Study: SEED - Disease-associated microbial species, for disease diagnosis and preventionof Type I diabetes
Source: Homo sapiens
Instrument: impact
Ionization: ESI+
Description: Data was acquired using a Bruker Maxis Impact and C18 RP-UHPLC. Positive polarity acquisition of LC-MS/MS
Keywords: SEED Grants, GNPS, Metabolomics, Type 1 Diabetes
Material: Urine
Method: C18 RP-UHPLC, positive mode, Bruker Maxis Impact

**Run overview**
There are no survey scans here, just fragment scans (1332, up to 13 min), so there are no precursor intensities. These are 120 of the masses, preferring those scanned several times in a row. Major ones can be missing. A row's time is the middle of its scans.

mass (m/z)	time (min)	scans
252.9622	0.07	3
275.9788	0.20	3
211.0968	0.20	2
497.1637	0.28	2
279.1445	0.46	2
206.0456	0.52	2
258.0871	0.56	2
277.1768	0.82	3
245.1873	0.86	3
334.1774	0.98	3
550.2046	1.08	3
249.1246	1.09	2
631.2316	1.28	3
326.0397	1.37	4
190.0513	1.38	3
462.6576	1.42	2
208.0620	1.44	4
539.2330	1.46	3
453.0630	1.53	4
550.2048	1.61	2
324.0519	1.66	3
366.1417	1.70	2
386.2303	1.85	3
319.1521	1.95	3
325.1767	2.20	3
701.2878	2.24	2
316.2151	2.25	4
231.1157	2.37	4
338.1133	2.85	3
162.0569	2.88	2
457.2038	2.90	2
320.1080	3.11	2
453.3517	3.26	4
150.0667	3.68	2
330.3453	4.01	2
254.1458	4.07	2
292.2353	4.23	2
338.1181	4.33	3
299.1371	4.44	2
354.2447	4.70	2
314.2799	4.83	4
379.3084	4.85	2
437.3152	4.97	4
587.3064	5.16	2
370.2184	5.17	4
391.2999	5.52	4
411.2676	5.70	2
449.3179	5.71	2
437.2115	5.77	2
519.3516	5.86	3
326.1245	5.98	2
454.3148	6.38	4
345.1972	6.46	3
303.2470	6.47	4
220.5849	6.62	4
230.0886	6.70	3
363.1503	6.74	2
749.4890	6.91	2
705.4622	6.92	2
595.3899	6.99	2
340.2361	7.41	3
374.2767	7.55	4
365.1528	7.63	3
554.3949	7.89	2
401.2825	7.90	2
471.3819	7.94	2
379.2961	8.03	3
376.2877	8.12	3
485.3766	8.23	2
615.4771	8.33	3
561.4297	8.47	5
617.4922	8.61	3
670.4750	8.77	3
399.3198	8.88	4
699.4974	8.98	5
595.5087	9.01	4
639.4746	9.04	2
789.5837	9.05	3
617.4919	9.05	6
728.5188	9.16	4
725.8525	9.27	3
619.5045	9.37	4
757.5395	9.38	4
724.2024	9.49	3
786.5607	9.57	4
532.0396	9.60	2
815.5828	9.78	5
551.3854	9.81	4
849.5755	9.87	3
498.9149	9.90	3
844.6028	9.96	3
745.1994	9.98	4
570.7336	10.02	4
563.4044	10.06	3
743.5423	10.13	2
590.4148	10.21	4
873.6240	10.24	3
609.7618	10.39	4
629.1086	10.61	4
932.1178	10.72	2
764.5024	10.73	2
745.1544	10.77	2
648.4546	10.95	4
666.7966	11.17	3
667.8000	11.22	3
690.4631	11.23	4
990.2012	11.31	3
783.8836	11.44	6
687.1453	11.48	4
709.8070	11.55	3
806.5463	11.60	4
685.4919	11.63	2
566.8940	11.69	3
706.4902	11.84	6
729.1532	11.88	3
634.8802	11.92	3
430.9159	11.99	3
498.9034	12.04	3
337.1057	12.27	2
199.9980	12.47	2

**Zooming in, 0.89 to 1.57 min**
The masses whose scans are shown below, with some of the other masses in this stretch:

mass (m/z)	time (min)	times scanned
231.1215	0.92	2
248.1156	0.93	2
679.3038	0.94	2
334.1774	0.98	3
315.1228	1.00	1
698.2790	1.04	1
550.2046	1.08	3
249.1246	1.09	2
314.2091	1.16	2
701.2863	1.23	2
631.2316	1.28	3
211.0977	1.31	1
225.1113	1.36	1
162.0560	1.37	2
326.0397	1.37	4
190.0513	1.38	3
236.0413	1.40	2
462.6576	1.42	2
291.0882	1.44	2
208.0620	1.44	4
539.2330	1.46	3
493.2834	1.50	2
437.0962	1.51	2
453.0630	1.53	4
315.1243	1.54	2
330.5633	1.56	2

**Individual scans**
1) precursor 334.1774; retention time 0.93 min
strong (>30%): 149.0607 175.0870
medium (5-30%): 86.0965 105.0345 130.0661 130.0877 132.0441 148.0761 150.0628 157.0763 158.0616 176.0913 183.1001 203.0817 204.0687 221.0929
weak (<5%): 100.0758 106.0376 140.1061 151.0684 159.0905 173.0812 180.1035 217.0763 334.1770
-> Small ions: 86.0965 C5H12N+. Ranked ion formulas (unconfirmed): C17H24N3O4+, score 0.36; C15H29NO5P+, score 0.32. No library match.

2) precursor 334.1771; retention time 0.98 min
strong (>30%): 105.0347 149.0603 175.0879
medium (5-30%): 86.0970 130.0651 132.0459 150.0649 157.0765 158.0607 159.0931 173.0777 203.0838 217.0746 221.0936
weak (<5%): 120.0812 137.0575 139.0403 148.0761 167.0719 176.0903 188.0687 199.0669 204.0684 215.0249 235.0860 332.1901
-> Small ions: 86.0970 C5H12N+. Ranked ion formulas (unconfirmed): C17H24N3O4+, score 0.39. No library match.

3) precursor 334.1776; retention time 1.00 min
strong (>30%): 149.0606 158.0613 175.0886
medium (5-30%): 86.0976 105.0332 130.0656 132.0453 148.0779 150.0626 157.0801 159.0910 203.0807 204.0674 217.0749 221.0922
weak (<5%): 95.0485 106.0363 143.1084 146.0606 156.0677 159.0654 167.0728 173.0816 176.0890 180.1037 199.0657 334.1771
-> Small ions: 86.0976 C5H12N+. Ranked ion formulas (unconfirmed): C17H24N3O4+, score 0.21. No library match.

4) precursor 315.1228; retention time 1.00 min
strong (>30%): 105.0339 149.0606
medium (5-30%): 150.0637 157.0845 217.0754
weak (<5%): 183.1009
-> [M+H]+ of C18H18O5; best candidate, uncertain: Diethylene glycol dibenzoate, O=C(OCCOCCOC(=O)c1ccccc1)c1ccccc1. A better scan would help confirm this.
Possible structures for C18H18O5 [M+H]+ (probability): 66% Diethylene glycol dibenzoate, O=C(OCCOCCOC(=O)c1ccccc1)c1ccccc1; 34% not listed
Peak assignments: m/z 105.0339 C7H5O+; m/z 149.0606 C9H9O2+ (C9H10O3 lost); m/z 157.0845 C8H13O3+ (C10H6O2 lost); m/z 183.1009 C10H15O3+ (C8H4O2 lost)

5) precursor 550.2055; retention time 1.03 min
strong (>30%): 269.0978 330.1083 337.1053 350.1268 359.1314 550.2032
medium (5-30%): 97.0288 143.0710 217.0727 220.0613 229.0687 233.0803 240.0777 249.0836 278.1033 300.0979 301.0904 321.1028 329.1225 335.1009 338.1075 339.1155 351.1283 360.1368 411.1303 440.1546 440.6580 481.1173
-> Ranked ion formulas (unconfirmed): C23H37NO12P+, score 0.13; C28H33NNaO9+, score 0.08. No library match.

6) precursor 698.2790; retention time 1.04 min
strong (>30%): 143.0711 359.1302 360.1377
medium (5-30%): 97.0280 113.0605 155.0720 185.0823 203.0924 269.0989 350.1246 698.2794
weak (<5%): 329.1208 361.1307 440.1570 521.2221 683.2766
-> Ranked ion formulas (unconfirmed): C43H40NO8+, score 0.11. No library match.

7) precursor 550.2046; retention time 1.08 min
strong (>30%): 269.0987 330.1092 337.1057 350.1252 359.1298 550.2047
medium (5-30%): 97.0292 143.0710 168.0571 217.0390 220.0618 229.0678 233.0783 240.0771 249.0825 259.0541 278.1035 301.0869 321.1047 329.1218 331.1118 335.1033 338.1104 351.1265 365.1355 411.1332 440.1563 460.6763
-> Ranked ion formulas (unconfirmed): C23H37NO12P+, score 0.16; C28H33NNaO9+, score 0.10. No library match.

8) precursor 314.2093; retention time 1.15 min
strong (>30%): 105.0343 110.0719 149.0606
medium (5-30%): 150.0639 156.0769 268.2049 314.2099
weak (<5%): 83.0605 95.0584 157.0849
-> Best ion formula, uncertain: C15H28N3O4+.
Peak assignments: m/z 105.0343 C7H5O+; m/z 110.0719 C5H8N3+; m/z 149.0606 C9H9O2+; m/z 156.0769 C6H10N3O2+ (C9H18O2 lost); m/z 268.2049 C14H26N3O2+ (CH2O2 lost); m/z 314.2099 precursor

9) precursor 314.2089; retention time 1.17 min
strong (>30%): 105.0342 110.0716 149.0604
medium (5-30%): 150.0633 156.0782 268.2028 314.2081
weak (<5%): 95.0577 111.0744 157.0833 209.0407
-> Best ion formula, uncertain: C15H28N3O4+.
Peak assignments: m/z 105.0342 C7H5O+; m/z 110.0716 C5H8N3+; m/z 149.0604 C9H9O2+; m/z 268.2028 C14H26N3O2+ (CH2O2 lost); m/z 314.2081 precursor

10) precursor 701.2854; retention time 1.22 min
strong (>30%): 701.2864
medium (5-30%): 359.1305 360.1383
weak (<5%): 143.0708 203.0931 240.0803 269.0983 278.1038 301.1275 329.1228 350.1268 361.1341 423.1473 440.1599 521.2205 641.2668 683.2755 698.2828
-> Ranked ion formulas (unconfirmed): C42H41N2O8+, score 0.12. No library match.

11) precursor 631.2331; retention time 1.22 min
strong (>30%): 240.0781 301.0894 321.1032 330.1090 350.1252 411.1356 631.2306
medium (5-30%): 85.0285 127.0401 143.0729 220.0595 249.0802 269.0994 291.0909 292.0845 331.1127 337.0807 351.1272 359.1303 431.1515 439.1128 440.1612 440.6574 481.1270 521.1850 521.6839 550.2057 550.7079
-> Formula: undetermined. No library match.

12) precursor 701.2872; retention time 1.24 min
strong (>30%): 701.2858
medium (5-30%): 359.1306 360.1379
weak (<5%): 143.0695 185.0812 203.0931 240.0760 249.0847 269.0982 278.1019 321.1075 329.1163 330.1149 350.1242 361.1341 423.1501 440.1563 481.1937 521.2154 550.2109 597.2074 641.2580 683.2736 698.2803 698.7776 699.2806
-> Ranked ion formulas (unconfirmed): C42H41N2O8+, score 0.16. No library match.

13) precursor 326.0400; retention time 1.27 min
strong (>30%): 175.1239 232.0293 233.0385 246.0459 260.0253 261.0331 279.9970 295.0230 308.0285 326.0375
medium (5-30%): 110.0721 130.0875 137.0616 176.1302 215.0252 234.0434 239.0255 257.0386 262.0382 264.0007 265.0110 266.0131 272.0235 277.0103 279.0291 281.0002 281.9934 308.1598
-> Likely Urothion, CSc1c(C(O)CO)sc2nc3nc(N)[nH]c(=O)c3nc12 (C11H11N5O3S2, [M+H]+).
Possible structures for C11H11N5O3S2 [M+H]+ (probability): 76% Urothion, CSc1c(C(O)CO)sc2nc3nc(N)[nH]c(=O)c3nc12; 24% not listed
Peak assignments: m/z 110.0721 C5H8N3+; m/z 215.0252 C6H7N4O3S+ (C5H5NS lost); m/z 232.0293 C9H6N5OS+ (C2H6O2S lost); m/z 264.0007 C9H6N5OS2+ (piece *c1sc2nc3nc(N)[nH]c(=O)c3nc2c1SC); m/z 272.0235 C11H6N5O2S+; m/z 279.9970 C9H6N5O2S2+ (C2H6O lost); m/z 308.0285 C11H10N5O2S2+ (H2O lost); m/z 326.0375 precursor

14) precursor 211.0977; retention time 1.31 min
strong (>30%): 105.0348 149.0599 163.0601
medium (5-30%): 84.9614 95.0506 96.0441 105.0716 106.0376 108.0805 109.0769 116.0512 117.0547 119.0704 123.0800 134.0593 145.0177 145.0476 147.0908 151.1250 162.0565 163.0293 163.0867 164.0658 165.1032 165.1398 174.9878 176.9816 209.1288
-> Best ion formula, uncertain: C11H15O4+. Some main peaks are unassigned, so the spectrum may be mixed.

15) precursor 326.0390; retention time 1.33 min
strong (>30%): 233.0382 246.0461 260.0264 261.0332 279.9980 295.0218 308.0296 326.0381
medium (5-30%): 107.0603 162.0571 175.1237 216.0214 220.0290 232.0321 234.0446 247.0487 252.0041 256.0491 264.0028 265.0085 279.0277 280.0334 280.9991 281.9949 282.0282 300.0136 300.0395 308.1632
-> Likely Urothion, CSc1c(C(O)CO)sc2nc3nc(N)[nH]c(=O)c3nc12 (C11H11N5O3S2, [M+H]+).
Possible structures for C11H11N5O3S2 [M+H]+ (probability): 79% Urothion, CSc1c(C(O)CO)sc2nc3nc(N)[nH]c(=O)c3nc12; 21% not listed
Peak assignments: m/z 107.0603 C6H7N2+; m/z 220.0290 C8H6N5OS+ (C3H6O2S lost); m/z 234.0446 C9H8N5OS+ (C2H4O2S lost); m/z 252.0041 C8H6N5OS2+ (C3H6O2 lost); m/z 256.0491 C8H10N5O3S+ (C3H2S lost); m/z 264.0028 C9H6N5OS2+ (piece *c1sc2nc3nc(N)[nH]c(=O)c3nc2c1SC); m/z 279.9980 C9H6N5O2S2+ (C2H6O lost); m/z 308.0296 C11H10N5O2S2+ (H2O lost); m/z 326.0381 precursor

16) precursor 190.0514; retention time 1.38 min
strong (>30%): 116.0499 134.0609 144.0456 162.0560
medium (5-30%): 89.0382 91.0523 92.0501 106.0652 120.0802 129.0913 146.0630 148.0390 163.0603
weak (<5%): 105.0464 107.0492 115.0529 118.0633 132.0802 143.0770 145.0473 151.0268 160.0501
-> Likely metal adduct ion.

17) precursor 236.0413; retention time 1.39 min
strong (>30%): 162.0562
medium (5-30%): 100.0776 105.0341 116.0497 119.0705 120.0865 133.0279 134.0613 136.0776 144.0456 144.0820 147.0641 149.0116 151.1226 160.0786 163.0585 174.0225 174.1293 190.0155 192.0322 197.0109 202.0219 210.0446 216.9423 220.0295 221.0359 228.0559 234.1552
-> Ranked ion formulas (unconfirmed): C8H11FNO4S+, score 0.15. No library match.

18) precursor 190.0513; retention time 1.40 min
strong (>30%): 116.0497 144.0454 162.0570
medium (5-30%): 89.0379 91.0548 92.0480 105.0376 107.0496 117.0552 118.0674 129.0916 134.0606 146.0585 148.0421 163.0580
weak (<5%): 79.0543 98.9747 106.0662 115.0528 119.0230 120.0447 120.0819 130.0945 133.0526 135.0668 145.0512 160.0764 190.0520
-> Likely metal adduct ion.

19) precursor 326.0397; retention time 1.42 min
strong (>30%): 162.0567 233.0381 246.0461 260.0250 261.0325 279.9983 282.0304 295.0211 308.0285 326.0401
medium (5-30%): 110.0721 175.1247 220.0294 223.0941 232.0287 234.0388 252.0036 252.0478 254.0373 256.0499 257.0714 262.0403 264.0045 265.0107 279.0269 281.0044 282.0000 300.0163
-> Likely Urothion, CSc1c(C(O)CO)sc2nc3nc(N)[nH]c(=O)c3nc12 (C11H11N5O3S2, [M+H]+).
Possible structures for C11H11N5O3S2 [M+H]+ (probability): 79% Urothion, CSc1c(C(O)CO)sc2nc3nc(N)[nH]c(=O)c3nc12; 21% not listed
Peak assignments: m/z 110.0721 C5H8N3+; m/z 220.0294 C8H6N5OS+ (C3H6O2S lost); m/z 232.0287 C9H6N5OS+ (C2H6O2S lost); m/z 252.0036 C8H6N5OS2+ (C3H6O2 lost); m/z 256.0499 C8H10N5O3S+ (C3H2S lost); m/z 279.9983 C9H6N5O2S2+ (C2H6O lost); m/z 308.0285 C11H10N5O2S2+ (H2O lost); m/z 326.0401 precursor

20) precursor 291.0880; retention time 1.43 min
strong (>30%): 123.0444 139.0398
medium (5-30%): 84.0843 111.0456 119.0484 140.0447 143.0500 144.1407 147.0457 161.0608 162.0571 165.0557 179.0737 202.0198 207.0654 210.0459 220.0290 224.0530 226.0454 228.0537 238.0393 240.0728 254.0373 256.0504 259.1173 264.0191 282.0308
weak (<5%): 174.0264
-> [M+H]+ of C15H14O6; best candidate, uncertain: epicatechin, Oc1cc(O)c2c(c1)OC(c1ccc(O)c(O)c1)C(O)C2. Class: Flavonoids.
Possible structures for C15H14O6 [M+H]+ (probability): 58% epicatechin, Oc1cc(O)c2c(c1)OC(c1ccc(O)c(O)c1)C(O)C2; 4% 3`,4,4`,5,7-Pentahydroxyflavan, Oc1cc(O)c2c(c1)OC(c1ccc(O)c(O)c1)CC2O; 38% not listed
Peak assignments: m/z 111.0456 C6H7O2+ (C9H8O4 lost); m/z 119.0484 C8H7O+ (C7H8O5 lost); m/z 123.0444 C7H7O2+ (C8H8O4 lost); m/z 139.0398 C7H7O3+ (C8H8O3 lost); m/z 143.0500 C10H7O+ (C5H8O5 lost); m/z 147.0457 C9H7O2+ (C6H8O4 lost); m/z 161.0608 C10H9O2+ (C5H6O4 lost); m/z 165.0557 C9H9O3+ (C6H6O3 lost); m/z 207.0654 C11H11O4+ (C4H4O2 lost)

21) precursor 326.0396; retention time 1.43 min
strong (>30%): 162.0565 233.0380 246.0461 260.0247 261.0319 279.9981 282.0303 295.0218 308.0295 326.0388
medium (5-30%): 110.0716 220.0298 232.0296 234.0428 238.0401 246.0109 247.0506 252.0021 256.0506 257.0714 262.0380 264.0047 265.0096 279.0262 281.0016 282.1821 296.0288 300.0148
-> Likely Urothion, CSc1c(C(O)CO)sc2nc3nc(N)[nH]c(=O)c3nc12 (C11H11N5O3S2, [M+H]+).
Possible structures for C11H11N5O3S2 [M+H]+ (probability): 79% Urothion, CSc1c(C(O)CO)sc2nc3nc(N)[nH]c(=O)c3nc12; 21% not listed
Peak assignments: m/z 110.0716 C5H8N3+; m/z 162.0565 C9H8NO2+ (C2H4N4OS2 lost); m/z 232.0296 C9H6N5OS+ (C2H6O2S lost); m/z 252.0021 C8H6N5OS2+ (C3H6O2 lost); m/z 256.0506 C8H10N5O3S+ (C3H2S lost); m/z 279.9981 C9H6N5O2S2+ (C2H6O lost); m/z 296.0288 C10H10N5O2S2+ (CH2O lost); m/z 308.0295 C11H10N5O2S2+ (H2O lost); m/z 326.0388 precursor

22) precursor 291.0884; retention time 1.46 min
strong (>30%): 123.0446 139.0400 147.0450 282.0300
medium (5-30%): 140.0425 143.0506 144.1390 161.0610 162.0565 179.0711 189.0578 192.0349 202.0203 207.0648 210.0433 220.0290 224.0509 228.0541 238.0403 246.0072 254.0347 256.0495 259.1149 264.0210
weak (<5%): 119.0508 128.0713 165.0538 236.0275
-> [M+H]+ of C15H14O6; best candidate, uncertain: epicatechin, Oc1cc(O)c2c(c1)OC(c1ccc(O)c(O)c1)C(O)C2.
Possible structures for C15H14O6 [M+H]+ (probability): 58% epicatechin, Oc1cc(O)c2c(c1)OC(c1ccc(O)c(O)c1)C(O)C2; 4% 3`,4,4`,5,7-Pentahydroxyflavan, Oc1cc(O)c2c(c1)OC(c1ccc(O)c(O)c1)CC2O; 38% not listed
Peak assignments: m/z 119.0508 C8H7O+ (C7H8O5 lost); m/z 123.0446 C7H7O2+ (C8H8O4 lost); m/z 139.0400 C7H7O3+ (C8H8O3 lost); m/z 143.0506 C10H7O+ (C5H8O5 lost); m/z 147.0450 C9H7O2+ (C6H8O4 lost); m/z 161.0610 C10H9O2+ (C5H6O4 lost); m/z 165.0538 C9H9O3+ (C6H6O3 lost); m/z 179.0711 C10H11O3+ (C5H4O3 lost); m/z 207.0648 C11H11O4+ (C4H4O2 lost)

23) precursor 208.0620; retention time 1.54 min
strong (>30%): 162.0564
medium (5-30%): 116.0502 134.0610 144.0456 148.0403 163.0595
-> C10H10NO4+; most likely C10H9NO4 as [M+H]+. No structure assigned. A better scan would help confirm this.
Possible structures for C10H9NO4 [M+H]+ (probability): 12% 2-(7-hydroxy-2-oxo-1,3-dihydroindol-3-yl)acetic acid, O=C(O)CC1C(=O)Nc2c(O)cccc21; 4% 2-(6-hydroxy-2-oxo-1,3-dihydroindol-3-yl)acetic acid, O=C(O)CC1C(=O)Nc2cc(O)ccc21; 3% 2-(5-hydroxy-2-oxo-1,3-dihydroindol-3-yl)acetic acid, O=C(O)CC1C(=O)Nc2ccc(O)cc21 (in silico); 81% not listed
Peak assignments: m/z 116.0502 C8H6N+ (C2H4O4 lost); m/z 134.0610 C8H8NO+ (C2H2O3 lost); m/z 144.0456 C9H6NO+ (CH2O2 + H2O lost); m/z 148.0403 C8H6NO2+ (C2H4O2 lost); m/z 162.0564 C9H8NO2+ (CH2O2 lost)

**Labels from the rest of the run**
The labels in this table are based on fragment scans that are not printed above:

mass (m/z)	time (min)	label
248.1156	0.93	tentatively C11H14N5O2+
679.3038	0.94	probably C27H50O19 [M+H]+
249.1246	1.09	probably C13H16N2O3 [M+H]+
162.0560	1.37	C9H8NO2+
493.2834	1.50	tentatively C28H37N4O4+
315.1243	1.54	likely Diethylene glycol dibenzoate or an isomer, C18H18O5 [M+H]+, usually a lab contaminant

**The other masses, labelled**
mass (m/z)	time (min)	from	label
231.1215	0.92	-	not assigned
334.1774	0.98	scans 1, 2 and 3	not assigned
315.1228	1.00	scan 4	tentatively Diethylene glycol dibenzoate, C18H18O5 [M+H]+, usually a lab contaminant
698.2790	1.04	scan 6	not assigned
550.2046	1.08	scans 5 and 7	not assigned
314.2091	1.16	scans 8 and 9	tentatively C15H28N3O4+
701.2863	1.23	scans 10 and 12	not assigned
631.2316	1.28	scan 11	not assigned
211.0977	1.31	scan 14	tentatively C11H15O4+ (the spectrum may be mixed)
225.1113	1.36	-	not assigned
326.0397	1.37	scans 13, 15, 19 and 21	likely Urothion, C11H11N5O3S2 [M+H]+
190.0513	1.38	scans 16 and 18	probably a metal adduct ion
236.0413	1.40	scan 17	not assigned
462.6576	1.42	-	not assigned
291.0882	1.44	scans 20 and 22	tentatively epicatechin, C15H14O6 [M+H]+
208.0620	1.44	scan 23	probably C10H9NO4 [M+H]+
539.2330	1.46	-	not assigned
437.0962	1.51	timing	probably [2M+Na]+ of the molecule that gives 208.0620 (C10H9NO4)
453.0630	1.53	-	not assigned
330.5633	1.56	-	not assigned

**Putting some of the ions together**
- At 1.44 min, 2 masses probably come from one molecule, C10H9NO4: 208.0620 [M+H]+ and 437.0962 [2M+Na]+.